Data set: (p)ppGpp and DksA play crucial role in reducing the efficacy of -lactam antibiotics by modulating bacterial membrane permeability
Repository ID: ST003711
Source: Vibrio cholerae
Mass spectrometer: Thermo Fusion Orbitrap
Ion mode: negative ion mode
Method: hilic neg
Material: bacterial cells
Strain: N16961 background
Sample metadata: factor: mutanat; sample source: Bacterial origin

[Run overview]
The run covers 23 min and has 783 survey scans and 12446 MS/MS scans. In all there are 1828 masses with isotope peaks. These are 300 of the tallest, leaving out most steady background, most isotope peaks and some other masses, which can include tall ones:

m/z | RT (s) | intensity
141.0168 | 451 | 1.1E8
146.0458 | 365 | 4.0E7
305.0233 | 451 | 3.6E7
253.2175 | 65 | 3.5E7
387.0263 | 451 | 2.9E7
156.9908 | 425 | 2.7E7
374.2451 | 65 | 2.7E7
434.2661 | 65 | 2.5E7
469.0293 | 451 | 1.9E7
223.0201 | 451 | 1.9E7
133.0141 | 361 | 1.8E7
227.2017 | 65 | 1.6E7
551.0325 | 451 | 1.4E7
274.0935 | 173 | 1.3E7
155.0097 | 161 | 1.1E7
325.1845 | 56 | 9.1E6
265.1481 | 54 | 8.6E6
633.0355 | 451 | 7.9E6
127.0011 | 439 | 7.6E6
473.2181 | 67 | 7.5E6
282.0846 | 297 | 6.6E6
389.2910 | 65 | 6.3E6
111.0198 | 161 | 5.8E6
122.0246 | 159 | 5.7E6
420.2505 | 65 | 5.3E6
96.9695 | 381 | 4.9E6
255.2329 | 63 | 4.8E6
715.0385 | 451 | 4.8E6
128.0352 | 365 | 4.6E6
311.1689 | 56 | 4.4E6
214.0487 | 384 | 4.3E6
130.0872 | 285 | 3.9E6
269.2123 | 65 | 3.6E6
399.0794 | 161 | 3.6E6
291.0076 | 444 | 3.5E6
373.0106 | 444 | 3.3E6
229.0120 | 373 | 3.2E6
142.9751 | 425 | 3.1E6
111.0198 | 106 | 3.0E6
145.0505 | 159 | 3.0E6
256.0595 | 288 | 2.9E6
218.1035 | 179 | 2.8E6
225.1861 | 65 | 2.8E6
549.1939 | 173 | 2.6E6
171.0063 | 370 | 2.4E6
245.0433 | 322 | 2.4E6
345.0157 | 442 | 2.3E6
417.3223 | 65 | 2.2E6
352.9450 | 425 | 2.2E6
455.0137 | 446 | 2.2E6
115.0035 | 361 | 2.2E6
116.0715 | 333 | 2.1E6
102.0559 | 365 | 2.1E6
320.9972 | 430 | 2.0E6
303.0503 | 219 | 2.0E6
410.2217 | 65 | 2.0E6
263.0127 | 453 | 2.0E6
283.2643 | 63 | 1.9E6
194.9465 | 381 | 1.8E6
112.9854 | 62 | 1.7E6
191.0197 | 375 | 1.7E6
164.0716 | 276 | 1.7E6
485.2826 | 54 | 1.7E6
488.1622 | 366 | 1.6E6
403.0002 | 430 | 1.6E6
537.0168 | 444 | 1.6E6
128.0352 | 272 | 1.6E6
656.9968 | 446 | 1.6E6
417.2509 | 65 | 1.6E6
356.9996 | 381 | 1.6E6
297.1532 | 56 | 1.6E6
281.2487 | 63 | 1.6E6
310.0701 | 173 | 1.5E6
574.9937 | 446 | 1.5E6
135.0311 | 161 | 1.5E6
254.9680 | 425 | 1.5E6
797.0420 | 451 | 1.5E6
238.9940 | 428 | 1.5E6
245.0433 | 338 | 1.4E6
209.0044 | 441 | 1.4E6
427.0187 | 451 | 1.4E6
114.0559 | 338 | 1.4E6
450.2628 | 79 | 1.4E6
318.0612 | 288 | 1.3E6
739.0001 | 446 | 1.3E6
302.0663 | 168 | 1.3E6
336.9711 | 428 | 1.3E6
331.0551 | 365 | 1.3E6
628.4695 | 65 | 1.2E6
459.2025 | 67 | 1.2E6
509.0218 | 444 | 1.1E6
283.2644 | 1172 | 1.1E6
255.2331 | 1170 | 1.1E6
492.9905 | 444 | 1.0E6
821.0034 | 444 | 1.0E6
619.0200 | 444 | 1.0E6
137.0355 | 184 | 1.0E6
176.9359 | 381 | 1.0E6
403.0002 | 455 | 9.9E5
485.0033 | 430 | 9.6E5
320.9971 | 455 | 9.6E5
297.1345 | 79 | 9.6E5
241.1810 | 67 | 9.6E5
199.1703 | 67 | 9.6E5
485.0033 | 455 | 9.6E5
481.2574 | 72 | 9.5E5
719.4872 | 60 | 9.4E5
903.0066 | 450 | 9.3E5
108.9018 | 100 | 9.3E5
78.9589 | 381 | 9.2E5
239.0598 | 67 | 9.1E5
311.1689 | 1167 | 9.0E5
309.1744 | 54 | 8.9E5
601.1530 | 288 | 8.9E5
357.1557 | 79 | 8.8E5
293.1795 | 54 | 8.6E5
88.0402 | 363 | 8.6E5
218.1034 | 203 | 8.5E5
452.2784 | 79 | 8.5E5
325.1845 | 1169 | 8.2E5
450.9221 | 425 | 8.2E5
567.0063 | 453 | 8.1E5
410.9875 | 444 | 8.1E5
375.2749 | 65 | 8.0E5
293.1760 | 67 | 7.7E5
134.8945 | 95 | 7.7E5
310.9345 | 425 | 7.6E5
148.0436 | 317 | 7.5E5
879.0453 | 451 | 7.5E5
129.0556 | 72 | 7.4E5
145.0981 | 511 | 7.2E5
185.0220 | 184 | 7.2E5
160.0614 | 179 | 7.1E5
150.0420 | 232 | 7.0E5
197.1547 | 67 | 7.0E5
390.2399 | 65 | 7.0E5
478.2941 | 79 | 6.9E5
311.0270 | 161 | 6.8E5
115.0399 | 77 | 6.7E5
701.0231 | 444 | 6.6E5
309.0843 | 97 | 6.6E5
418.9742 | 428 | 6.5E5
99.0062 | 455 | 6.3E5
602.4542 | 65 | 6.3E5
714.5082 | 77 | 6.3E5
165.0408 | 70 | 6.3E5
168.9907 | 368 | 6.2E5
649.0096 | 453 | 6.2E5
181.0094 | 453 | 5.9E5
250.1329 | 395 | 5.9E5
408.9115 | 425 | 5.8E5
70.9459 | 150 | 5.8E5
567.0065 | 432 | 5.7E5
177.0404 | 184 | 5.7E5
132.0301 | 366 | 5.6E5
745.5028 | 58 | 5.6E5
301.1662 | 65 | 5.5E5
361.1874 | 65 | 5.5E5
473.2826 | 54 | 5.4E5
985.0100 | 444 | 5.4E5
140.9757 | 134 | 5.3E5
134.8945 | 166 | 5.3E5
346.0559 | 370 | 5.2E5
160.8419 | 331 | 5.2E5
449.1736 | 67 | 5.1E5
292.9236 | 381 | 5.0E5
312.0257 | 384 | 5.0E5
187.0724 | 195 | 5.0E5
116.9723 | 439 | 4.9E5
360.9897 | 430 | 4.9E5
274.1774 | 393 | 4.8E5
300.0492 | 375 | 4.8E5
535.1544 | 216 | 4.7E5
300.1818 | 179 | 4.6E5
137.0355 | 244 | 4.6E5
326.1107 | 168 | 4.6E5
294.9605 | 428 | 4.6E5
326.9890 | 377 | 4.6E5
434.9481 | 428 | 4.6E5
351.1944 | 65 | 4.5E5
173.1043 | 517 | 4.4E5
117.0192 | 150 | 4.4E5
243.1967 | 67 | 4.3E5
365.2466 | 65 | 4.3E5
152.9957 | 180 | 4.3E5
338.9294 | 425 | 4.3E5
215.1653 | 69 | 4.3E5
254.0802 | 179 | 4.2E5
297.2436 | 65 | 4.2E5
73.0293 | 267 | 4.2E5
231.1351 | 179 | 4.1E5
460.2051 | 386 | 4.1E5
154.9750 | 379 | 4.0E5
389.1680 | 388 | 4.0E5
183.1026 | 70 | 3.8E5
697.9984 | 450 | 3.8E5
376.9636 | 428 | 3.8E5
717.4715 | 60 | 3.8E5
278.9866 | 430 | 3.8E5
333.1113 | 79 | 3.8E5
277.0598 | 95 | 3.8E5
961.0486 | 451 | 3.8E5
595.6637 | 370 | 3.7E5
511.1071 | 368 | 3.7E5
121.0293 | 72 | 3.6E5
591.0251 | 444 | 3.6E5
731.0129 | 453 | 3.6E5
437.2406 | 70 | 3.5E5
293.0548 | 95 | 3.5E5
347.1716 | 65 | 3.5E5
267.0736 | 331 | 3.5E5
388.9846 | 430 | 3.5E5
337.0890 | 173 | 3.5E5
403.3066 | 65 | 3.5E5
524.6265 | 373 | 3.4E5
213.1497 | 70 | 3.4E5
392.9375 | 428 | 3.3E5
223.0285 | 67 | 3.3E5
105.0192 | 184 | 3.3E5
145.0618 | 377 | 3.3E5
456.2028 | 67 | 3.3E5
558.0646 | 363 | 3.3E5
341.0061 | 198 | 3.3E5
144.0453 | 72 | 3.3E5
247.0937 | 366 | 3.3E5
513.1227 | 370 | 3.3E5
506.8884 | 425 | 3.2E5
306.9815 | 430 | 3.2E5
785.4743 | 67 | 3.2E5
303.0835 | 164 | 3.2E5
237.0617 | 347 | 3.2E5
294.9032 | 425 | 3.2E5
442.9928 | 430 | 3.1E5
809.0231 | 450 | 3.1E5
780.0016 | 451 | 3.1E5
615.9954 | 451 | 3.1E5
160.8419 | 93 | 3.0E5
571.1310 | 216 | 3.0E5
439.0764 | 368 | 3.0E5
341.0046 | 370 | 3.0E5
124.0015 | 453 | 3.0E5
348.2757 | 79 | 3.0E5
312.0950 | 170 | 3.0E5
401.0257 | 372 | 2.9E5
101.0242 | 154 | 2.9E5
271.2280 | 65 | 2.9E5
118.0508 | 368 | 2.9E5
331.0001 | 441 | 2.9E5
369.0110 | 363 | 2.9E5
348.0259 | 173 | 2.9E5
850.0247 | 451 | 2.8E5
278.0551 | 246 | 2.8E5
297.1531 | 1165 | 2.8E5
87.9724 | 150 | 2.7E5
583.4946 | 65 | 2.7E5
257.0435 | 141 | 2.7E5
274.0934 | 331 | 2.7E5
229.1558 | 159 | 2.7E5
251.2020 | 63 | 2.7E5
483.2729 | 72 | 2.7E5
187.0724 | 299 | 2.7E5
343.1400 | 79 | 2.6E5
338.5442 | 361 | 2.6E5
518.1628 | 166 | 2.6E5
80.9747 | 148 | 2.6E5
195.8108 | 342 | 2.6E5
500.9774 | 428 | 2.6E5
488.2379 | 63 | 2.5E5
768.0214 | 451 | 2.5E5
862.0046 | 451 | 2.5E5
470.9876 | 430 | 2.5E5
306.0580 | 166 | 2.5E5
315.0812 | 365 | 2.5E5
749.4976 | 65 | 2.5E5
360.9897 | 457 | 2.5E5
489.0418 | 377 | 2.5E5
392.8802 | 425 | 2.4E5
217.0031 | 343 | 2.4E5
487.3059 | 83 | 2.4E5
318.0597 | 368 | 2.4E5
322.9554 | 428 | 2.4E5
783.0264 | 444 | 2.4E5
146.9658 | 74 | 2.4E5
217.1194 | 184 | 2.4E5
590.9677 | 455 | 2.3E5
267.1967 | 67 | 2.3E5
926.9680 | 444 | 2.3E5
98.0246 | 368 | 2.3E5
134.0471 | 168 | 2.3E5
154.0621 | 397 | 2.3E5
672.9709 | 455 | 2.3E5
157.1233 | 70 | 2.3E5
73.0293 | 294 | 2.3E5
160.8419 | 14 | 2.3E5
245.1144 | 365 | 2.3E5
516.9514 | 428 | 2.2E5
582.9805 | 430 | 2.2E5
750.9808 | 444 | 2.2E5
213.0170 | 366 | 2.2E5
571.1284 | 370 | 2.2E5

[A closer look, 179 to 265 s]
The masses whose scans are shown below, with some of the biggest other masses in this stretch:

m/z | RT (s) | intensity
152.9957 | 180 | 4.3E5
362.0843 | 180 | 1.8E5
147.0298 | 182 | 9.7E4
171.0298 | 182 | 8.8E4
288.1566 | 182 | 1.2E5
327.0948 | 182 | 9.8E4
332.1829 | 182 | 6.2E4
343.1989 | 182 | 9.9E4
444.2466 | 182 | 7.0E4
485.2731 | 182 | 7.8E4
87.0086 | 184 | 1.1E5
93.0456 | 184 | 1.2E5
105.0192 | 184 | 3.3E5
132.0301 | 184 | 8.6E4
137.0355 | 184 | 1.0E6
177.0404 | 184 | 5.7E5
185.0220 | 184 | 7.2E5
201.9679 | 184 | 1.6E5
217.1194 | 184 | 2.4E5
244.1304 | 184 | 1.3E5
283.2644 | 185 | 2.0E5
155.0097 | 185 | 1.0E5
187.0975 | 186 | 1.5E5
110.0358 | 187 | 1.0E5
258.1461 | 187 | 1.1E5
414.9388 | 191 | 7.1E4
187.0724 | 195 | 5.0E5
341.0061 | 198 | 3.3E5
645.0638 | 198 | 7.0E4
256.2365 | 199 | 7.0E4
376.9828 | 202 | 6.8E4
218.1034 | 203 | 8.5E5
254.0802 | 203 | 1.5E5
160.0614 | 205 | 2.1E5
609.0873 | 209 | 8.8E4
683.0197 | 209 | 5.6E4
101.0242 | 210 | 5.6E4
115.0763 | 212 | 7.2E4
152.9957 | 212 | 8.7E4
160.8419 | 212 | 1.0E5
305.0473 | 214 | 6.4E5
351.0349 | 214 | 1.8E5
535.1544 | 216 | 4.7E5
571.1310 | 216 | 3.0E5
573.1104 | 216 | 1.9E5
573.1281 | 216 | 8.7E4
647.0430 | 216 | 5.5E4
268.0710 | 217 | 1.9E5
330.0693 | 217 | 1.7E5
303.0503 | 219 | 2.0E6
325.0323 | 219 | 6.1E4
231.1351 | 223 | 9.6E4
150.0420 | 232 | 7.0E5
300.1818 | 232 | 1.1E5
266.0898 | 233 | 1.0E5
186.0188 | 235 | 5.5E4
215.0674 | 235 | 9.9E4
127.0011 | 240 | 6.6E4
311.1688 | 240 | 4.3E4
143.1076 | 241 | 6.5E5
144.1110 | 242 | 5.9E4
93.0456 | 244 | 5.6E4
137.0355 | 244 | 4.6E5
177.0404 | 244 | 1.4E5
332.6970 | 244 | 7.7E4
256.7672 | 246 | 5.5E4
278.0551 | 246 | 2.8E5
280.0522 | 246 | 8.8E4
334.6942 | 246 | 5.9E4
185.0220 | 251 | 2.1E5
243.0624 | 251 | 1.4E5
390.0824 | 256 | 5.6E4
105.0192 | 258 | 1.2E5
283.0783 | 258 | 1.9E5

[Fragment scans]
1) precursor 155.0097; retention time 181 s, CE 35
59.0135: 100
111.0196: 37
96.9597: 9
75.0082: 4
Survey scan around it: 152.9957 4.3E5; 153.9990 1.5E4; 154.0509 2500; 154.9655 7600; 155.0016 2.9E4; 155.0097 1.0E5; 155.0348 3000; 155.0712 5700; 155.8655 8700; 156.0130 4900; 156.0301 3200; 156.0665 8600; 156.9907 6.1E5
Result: Tentative composition C5H3N2O4-.
Annotated peaks: 59.0135 = C2H3O2- (C3N2O2 lost); 111.0196 = C4H3N2O2- (CO2 lost)
Structure candidates for C5H4N2O4 [M-H]-, most likely first: Orotic acid, O=C(O)c1cc(O)nc(O)n1 (0.20); something else (0.80)

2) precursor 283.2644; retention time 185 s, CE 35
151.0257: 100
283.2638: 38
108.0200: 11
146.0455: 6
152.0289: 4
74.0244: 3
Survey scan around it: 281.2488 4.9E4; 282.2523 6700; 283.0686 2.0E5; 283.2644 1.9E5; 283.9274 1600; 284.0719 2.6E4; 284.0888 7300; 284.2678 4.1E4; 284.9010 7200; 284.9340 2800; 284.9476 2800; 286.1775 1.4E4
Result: Tentative composition C18H35O2-. Some main peaks are unassigned, so the spectrum may be mixed. The spectrum may be mixed.

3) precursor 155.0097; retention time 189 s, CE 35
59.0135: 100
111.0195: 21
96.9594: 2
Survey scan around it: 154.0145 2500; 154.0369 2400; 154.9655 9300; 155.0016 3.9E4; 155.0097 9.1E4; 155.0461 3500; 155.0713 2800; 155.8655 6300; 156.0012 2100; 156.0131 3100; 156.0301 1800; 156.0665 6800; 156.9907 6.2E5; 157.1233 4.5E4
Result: Tentative composition C5H3N2O4-.
Annotated peaks: 59.0135 = C2H3O2- (C3N2O2 lost); 111.0195 = C4H3N2O2- (CO2 lost)
Structure candidates for C5H4N2O4 [M-H]-, most likely first: Orotic acid, O=C(O)c1cc(O)nc(O)n1 (0.20); something else (0.80)

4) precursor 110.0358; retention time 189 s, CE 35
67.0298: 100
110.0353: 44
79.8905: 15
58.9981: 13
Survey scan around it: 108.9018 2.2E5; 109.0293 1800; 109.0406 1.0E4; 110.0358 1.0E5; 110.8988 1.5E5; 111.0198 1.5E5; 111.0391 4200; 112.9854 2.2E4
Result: Likely formula C4H5N3O ([M-H]-, ion C4H4N3O-).
Annotated peaks: 67.0298 = C3H3N2- (HNCO lost); 110.0353 = C4H4N3O- precursor

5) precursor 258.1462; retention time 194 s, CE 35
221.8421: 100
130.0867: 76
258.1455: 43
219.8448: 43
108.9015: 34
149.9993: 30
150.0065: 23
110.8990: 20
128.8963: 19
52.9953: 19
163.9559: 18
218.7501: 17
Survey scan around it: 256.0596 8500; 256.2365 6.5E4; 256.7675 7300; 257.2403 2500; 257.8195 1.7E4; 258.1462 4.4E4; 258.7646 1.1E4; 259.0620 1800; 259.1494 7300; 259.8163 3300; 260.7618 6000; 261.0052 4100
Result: The ion is C11H20N3O4-. This scan alone may not settle the call. Some main peaks are unassigned, so the spectrum may be mixed.

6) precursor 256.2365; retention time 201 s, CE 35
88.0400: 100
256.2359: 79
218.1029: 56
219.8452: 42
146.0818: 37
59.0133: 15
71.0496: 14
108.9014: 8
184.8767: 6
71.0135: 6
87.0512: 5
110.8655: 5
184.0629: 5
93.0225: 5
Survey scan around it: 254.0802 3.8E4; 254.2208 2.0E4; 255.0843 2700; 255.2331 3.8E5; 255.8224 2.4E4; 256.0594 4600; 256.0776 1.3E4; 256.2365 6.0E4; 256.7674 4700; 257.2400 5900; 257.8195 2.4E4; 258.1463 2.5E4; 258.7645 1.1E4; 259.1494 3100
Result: The ion is C16H31O2-. What was isolated is the M+1 isotope of that ion.

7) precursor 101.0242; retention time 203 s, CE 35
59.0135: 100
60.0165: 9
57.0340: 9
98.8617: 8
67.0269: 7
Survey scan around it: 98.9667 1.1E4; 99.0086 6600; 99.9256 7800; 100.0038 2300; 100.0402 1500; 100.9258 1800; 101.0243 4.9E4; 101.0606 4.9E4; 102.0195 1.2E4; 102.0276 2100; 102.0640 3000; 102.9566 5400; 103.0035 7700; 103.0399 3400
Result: Likely formula C4H6O3 ([M-H]-, ion C4H5O3-).
Annotated peaks: 57.0340 = C3H5O- (CO2 lost); 59.0135 = C2H3O2- (C2H2O lost)
Structure candidates for C4H6O3 [M-H]-, most likely first: 3-hydroxybut-3-enoic Acid, C=C(O)CC(=O)O (0.10); Acetic anhydride, CC(=O)OC(C)=O (0.04); something else (0.86)

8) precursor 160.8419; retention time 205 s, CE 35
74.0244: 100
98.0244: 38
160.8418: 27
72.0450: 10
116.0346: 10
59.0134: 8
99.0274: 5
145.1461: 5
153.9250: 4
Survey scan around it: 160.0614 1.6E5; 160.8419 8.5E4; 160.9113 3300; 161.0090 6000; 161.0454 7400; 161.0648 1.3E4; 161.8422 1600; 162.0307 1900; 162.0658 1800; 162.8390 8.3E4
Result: Formula: undetermined. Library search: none.

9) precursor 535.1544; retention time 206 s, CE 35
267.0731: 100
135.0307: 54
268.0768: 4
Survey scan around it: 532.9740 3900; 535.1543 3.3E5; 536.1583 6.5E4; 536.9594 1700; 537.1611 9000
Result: The ion is C20H23N8O10-. Likely class: Purine nucleosides.
Annotated peaks: 135.0307 = C5H3N4O-

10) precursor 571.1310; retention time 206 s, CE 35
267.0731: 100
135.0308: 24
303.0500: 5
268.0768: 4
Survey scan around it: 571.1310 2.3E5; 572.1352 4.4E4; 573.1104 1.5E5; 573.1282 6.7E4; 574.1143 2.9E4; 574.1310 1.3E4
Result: The ion is C20H24ClN8O10-. Another ion of the same compound would help confirm this.
Annotated peaks: 135.0308 = C5H3N4O-

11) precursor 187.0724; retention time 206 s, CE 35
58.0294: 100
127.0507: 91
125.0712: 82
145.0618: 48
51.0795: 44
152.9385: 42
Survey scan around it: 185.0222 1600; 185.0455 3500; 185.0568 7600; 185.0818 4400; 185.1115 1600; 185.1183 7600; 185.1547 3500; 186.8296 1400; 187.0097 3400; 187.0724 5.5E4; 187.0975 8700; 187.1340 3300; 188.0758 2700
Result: Tentative composition C7H11N2O4-.
Annotated peaks: 58.0294 = C2H4NO-; 125.0712 = C6H9N2O- (CH2O3 lost); 127.0507 = C5H7N2O2- (C2H4O2 lost); 145.0618 = C5H9N2O3- (C2H2O lost)

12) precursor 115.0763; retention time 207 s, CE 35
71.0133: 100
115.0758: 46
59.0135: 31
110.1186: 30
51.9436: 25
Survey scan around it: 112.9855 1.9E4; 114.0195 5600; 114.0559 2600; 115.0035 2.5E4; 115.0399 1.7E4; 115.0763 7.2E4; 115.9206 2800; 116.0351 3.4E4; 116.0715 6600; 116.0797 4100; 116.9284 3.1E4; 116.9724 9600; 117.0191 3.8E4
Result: The ion is C6H11O2-.
Annotated peaks: 59.0135 = C2H3O2- (C4H8 lost); 71.0133 = C3H3O2- (C3H8 lost); 115.0758 = C6H11O2- precursor

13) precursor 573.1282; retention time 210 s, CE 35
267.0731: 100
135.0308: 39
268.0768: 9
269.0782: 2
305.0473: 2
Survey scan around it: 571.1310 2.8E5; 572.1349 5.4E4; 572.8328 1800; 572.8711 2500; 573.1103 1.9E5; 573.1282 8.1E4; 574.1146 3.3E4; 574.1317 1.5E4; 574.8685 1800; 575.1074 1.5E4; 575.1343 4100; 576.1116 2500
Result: Formula: undetermined. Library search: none. The spectrum may be mixed.

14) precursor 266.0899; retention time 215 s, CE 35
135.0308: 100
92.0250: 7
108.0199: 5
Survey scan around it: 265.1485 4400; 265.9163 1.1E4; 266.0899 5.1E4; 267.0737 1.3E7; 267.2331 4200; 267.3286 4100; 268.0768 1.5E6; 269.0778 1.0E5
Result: Likely formula C10H13N5O4 ([M-H]-, ion C10H12N5O4-).
Annotated peaks: 92.0250 = C4H2N3-; 108.0199 = C4H2N3O-; 135.0308 = C5H3N4O-

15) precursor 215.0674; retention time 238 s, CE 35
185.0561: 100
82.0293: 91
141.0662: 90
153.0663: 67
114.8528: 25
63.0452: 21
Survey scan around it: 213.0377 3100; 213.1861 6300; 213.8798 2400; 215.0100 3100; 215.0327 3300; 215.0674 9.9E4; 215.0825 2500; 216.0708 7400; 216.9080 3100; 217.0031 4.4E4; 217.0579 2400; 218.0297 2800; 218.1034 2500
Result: [M-H]- of C8H12N2O5; a weak lead is O=C1CCC(C(=O)NC(CO)C(=O)O)N1 or something close to it. Likely class: Carboxylic acids and derivatives.
Annotated peaks: 63.0452 = C2H7O2-; 82.0293 = C4H4NO-; 141.0662 = C6H9N2O2- (C2H2O3 lost); 153.0663 = C7H9N2O2- (CH2O3 lost); 185.0561 = C7H9N2O4- (CH2O lost)

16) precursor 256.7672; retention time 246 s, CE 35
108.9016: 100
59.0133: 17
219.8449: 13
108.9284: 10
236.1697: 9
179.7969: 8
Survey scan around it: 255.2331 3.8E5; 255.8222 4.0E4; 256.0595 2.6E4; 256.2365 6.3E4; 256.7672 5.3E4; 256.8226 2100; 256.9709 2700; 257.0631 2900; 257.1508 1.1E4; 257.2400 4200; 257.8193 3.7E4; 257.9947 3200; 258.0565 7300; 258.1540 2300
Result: Likely inorganic or metal-containing ion. The spectrum may be mixed.

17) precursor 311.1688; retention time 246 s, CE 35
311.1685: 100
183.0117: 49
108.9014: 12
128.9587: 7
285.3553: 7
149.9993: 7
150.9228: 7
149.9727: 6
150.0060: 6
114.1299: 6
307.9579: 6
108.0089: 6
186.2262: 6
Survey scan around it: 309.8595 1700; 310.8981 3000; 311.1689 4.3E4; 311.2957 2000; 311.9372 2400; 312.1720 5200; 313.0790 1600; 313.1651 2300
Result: The ion is C17H27O3S-. This scan alone may not settle the call.

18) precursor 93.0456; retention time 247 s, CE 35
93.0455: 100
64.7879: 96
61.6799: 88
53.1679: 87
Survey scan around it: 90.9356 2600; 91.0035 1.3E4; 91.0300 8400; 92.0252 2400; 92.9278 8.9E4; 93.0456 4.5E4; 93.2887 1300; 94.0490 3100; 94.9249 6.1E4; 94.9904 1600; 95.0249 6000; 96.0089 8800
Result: The ion is C5H5N2-. May be an in-source fragment. The spectrum may be mixed.

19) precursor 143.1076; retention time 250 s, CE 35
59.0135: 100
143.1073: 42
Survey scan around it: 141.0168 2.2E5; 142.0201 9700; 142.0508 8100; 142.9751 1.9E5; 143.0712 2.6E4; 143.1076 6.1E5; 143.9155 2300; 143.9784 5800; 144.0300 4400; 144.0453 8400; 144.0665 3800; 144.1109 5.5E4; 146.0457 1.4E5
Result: Likely formula C8H16O2 ([M-H]-, ion C8H15O2-).
Annotated peaks: 59.0135 = C2H3O2- (C6H12 lost); 143.1073 = C8H15O2- precursor
Structure candidates for C8H16O2 [M-H]-, most likely first: Hexyl acetate, CCCCCCOC(C)=O (0.25); something else (0.75)

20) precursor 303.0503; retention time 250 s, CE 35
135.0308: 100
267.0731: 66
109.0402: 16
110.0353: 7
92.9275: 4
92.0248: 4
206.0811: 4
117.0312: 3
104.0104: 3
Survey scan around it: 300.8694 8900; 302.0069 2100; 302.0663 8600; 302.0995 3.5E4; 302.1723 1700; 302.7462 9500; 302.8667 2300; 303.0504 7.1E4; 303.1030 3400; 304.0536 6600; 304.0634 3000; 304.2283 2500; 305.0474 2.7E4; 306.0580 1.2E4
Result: Likely Inosine, O=c1nc[nH]c2c1ncn2C1OC(CO)C(O)C1O (C10H12N4O5, [M+Cl]-).
Annotated peaks: 109.0402 = C5H5N2O-; 110.0353 = C4H4N3O-; 135.0308 = C5H3N4O- (piece *n1cnc2c(=O)nc[nH]c21); 267.0731 = C10H11N4O5- (HCl lost)
Structure candidates for C10H12N4O5 [M+Cl]-, most likely first: Inosine, O=c1nc[nH]c2c1ncn2C1OC(CO)C(O)C1O (0.77); something else (0.23)

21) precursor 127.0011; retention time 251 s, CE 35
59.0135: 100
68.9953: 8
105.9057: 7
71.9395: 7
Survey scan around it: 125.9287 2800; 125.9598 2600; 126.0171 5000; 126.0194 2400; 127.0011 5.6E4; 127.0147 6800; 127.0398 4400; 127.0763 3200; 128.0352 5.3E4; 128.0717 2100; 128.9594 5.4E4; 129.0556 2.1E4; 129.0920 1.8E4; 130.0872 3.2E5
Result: Likely formula C3H6O4 ([M+Na-2H]-, ion C3H4NaO4-). Another ion of the same compound would help confirm this.
Annotated peaks: 59.0135 = C2H3O2- (CHNaO2 lost); 68.9953 = CH2NaO2- (C2H2O2 lost)

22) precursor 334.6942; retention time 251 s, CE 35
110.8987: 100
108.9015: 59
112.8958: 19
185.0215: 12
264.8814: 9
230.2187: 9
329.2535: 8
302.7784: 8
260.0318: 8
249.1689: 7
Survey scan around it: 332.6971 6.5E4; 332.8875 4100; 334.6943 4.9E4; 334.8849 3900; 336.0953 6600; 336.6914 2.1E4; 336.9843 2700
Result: Likely inorganic or metal-containing ion.

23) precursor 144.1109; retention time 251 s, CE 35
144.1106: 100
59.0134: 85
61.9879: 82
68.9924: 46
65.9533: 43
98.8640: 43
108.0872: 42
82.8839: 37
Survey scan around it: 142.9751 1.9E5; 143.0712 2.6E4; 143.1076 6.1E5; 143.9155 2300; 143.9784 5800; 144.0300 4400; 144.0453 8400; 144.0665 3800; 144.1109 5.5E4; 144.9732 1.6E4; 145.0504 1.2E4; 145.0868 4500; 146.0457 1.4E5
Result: Tentative composition C8H15O2-. What was isolated is the M+1 isotope of that ion.

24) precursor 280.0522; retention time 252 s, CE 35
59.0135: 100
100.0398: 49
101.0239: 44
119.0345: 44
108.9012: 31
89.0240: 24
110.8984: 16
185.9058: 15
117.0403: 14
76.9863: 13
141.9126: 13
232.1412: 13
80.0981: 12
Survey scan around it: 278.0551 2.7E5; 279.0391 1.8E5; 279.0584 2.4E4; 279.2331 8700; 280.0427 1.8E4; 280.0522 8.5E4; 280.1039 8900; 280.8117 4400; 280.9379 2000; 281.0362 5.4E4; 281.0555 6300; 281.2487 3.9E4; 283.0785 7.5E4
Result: Formula: undetermined. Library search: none.

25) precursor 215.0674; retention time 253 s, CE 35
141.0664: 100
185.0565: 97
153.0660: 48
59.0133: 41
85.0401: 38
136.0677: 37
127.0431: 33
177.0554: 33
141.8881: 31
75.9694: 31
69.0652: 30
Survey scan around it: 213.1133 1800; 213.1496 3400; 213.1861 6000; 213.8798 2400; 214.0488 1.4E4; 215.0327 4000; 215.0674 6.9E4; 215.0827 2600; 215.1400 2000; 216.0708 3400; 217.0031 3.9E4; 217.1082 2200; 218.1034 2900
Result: Tentative composition C8H11N2O5-.
Annotated peaks: 59.0133 = C2H3O2-; 85.0401 = C3H5N2O-; 141.0664 = C6H9N2O2- (C2H2O3 lost); 153.0660 = C7H9N2O2- (CH2O3 lost); 185.0565 = C7H9N2O4- (CH2O lost)
Structure candidates for C8H12N2O5 [M-H]-, most likely first: O=C1CCC(C(=O)NC(CO)C(=O)O)N1 (0.13); 3-[5-(hydroxymethyl)-3,6-dioxopiperazin-2-yl]propanoic acid, O=C(O)CCC1NC(=O)C(CO)NC1=O (in silico) (0.04); something else (0.83)

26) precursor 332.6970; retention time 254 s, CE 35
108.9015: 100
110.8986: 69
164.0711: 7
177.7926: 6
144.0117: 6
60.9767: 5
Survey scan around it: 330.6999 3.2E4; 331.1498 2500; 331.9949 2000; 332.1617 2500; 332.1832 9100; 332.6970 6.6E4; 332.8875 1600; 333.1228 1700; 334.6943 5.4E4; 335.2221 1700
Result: Likely inorganic or metal-containing ion. This scan alone may not settle the call.

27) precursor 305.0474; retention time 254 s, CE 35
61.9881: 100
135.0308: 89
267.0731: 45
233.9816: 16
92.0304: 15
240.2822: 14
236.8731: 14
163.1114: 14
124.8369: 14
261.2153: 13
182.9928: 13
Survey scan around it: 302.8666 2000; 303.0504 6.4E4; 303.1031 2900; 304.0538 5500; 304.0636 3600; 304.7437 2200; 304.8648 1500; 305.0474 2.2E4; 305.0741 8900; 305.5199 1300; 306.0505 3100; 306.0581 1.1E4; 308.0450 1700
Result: The ion is C10H12ClN4O5-. What was isolated is the M+2 isotope of that ion.

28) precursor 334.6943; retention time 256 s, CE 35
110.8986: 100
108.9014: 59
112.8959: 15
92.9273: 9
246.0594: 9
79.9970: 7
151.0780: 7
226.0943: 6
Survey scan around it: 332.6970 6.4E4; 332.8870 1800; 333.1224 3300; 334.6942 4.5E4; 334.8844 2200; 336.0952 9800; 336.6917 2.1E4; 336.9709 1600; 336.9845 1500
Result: Likely inorganic or metal-containing ion.

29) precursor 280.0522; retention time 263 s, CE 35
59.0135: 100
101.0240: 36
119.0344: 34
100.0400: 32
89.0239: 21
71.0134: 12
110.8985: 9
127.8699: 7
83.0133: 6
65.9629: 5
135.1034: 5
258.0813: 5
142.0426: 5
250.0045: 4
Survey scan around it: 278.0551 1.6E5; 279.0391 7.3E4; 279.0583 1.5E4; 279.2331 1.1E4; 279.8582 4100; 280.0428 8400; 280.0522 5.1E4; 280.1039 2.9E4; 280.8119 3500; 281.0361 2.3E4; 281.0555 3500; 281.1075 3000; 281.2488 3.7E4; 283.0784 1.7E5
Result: Formula: undetermined. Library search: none.

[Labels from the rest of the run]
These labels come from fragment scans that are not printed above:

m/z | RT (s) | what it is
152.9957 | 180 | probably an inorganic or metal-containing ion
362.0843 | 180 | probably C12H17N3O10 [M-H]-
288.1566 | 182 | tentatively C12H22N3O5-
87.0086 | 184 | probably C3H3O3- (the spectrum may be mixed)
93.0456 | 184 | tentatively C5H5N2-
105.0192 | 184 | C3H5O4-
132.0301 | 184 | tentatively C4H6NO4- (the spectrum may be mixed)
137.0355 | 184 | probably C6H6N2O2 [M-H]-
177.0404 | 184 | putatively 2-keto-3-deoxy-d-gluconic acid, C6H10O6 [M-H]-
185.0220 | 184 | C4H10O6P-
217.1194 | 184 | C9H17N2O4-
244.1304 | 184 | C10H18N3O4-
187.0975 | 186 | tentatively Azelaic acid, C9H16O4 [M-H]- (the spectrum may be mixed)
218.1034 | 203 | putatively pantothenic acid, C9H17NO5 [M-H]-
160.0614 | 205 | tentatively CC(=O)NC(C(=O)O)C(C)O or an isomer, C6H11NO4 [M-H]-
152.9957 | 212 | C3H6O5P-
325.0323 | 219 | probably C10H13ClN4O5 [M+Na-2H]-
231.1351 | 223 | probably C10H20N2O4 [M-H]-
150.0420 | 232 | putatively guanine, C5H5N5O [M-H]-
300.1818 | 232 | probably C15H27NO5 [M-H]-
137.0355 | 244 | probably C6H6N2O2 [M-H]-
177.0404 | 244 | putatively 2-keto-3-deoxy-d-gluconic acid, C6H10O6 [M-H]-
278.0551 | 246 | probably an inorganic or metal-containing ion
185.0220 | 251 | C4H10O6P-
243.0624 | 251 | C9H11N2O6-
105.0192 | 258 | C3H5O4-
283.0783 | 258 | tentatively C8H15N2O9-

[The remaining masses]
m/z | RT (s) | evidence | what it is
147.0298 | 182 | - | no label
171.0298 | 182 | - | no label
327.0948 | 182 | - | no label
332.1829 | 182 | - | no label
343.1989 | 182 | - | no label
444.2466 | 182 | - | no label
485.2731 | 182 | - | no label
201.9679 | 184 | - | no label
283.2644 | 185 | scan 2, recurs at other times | tentatively C18H35O2- (the spectrum may be mixed) (perhaps background, or a peak's tail)
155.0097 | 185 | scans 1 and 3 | tentatively C5H3N2O4-
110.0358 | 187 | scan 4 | probably C4H5N3O [M-H]-
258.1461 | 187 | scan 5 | probably C11H20N3O4- (the spectrum may be mixed)
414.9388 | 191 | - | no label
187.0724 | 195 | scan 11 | tentatively C7H11N2O4-
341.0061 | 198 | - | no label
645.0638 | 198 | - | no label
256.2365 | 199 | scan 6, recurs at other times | perhaps an isotope peak of C16H31O2- (perhaps background, or a peak's tail)
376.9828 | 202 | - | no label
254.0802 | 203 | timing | probably [M+Cl]- of the molecule that gives 218.1034 (putatively pantothenic acid)
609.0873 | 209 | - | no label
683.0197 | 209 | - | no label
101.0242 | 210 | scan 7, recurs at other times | probably C4H6O3 [M-H]- (perhaps background, or a peak's tail)
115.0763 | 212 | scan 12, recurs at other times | C6H11O2- (perhaps background, or a peak's tail)
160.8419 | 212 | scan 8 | no label
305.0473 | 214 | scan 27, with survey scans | probably an isotope peak of 303.0503
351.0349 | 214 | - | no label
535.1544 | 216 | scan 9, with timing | probably [2M-H]- of the molecule that gives 303.0503 (likely Inosine)
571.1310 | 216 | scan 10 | probably C20H24ClN8O10-
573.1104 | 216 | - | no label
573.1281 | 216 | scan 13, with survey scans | probably an isotope peak of 571.1310
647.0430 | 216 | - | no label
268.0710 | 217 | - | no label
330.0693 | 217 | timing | probably [M+NO3]- of the molecule that gives 303.0503 (likely Inosine)
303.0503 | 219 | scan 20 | likely Inosine, C10H12N4O5 [M+Cl]-
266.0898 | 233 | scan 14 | probably C10H13N5O4 [M-H]-
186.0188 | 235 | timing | probably [M+Cl]- of the molecule that gives 150.0420 (putatively guanine)
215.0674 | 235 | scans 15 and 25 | tentatively O=C1CCC(C(=O)NC(CO)C(=O)O)N1 or an isomer, C8H12N2O5 [M-H]-
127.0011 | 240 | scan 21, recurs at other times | probably C3H6O4 [M+Na-2H]- (perhaps background, or a peak's tail)
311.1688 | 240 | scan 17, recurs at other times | probably C17H27O3S- (perhaps background, or a peak's tail)
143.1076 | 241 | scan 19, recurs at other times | probably C8H16O2 [M-H]- (perhaps background, or a peak's tail)
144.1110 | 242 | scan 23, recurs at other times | perhaps an isotope peak of C8H15O2- (perhaps background, or a peak's tail)
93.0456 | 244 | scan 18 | probably C5H5N2- (the spectrum may be mixed)
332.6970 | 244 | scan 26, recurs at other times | probably an inorganic or metal-containing ion (perhaps background, or a peak's tail)
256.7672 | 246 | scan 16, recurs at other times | probably an inorganic or metal-containing ion (perhaps background, or a peak's tail)
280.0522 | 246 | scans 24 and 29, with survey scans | probably an isotope peak of 278.0551
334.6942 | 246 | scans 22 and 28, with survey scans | probably an isotope peak of 332.6970
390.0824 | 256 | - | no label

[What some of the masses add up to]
- At 203 s, 2 masses probably come from one molecule, putatively pantothenic acid (C9H17NO5): 218.1034 [M-H]- and 254.0802 [M+Cl]-.
- At 219 s, 3 masses probably come from one molecule, likely Inosine (C10H12N4O5): 303.0503 [M+Cl]-, 330.0693 [M+NO3]- and 535.1544 [2M-H]-.
- At 232 s, 2 masses probably come from one molecule, putatively guanine (C5H5N5O): 150.0420 [M-H]- and 186.0188 [M+Cl]-.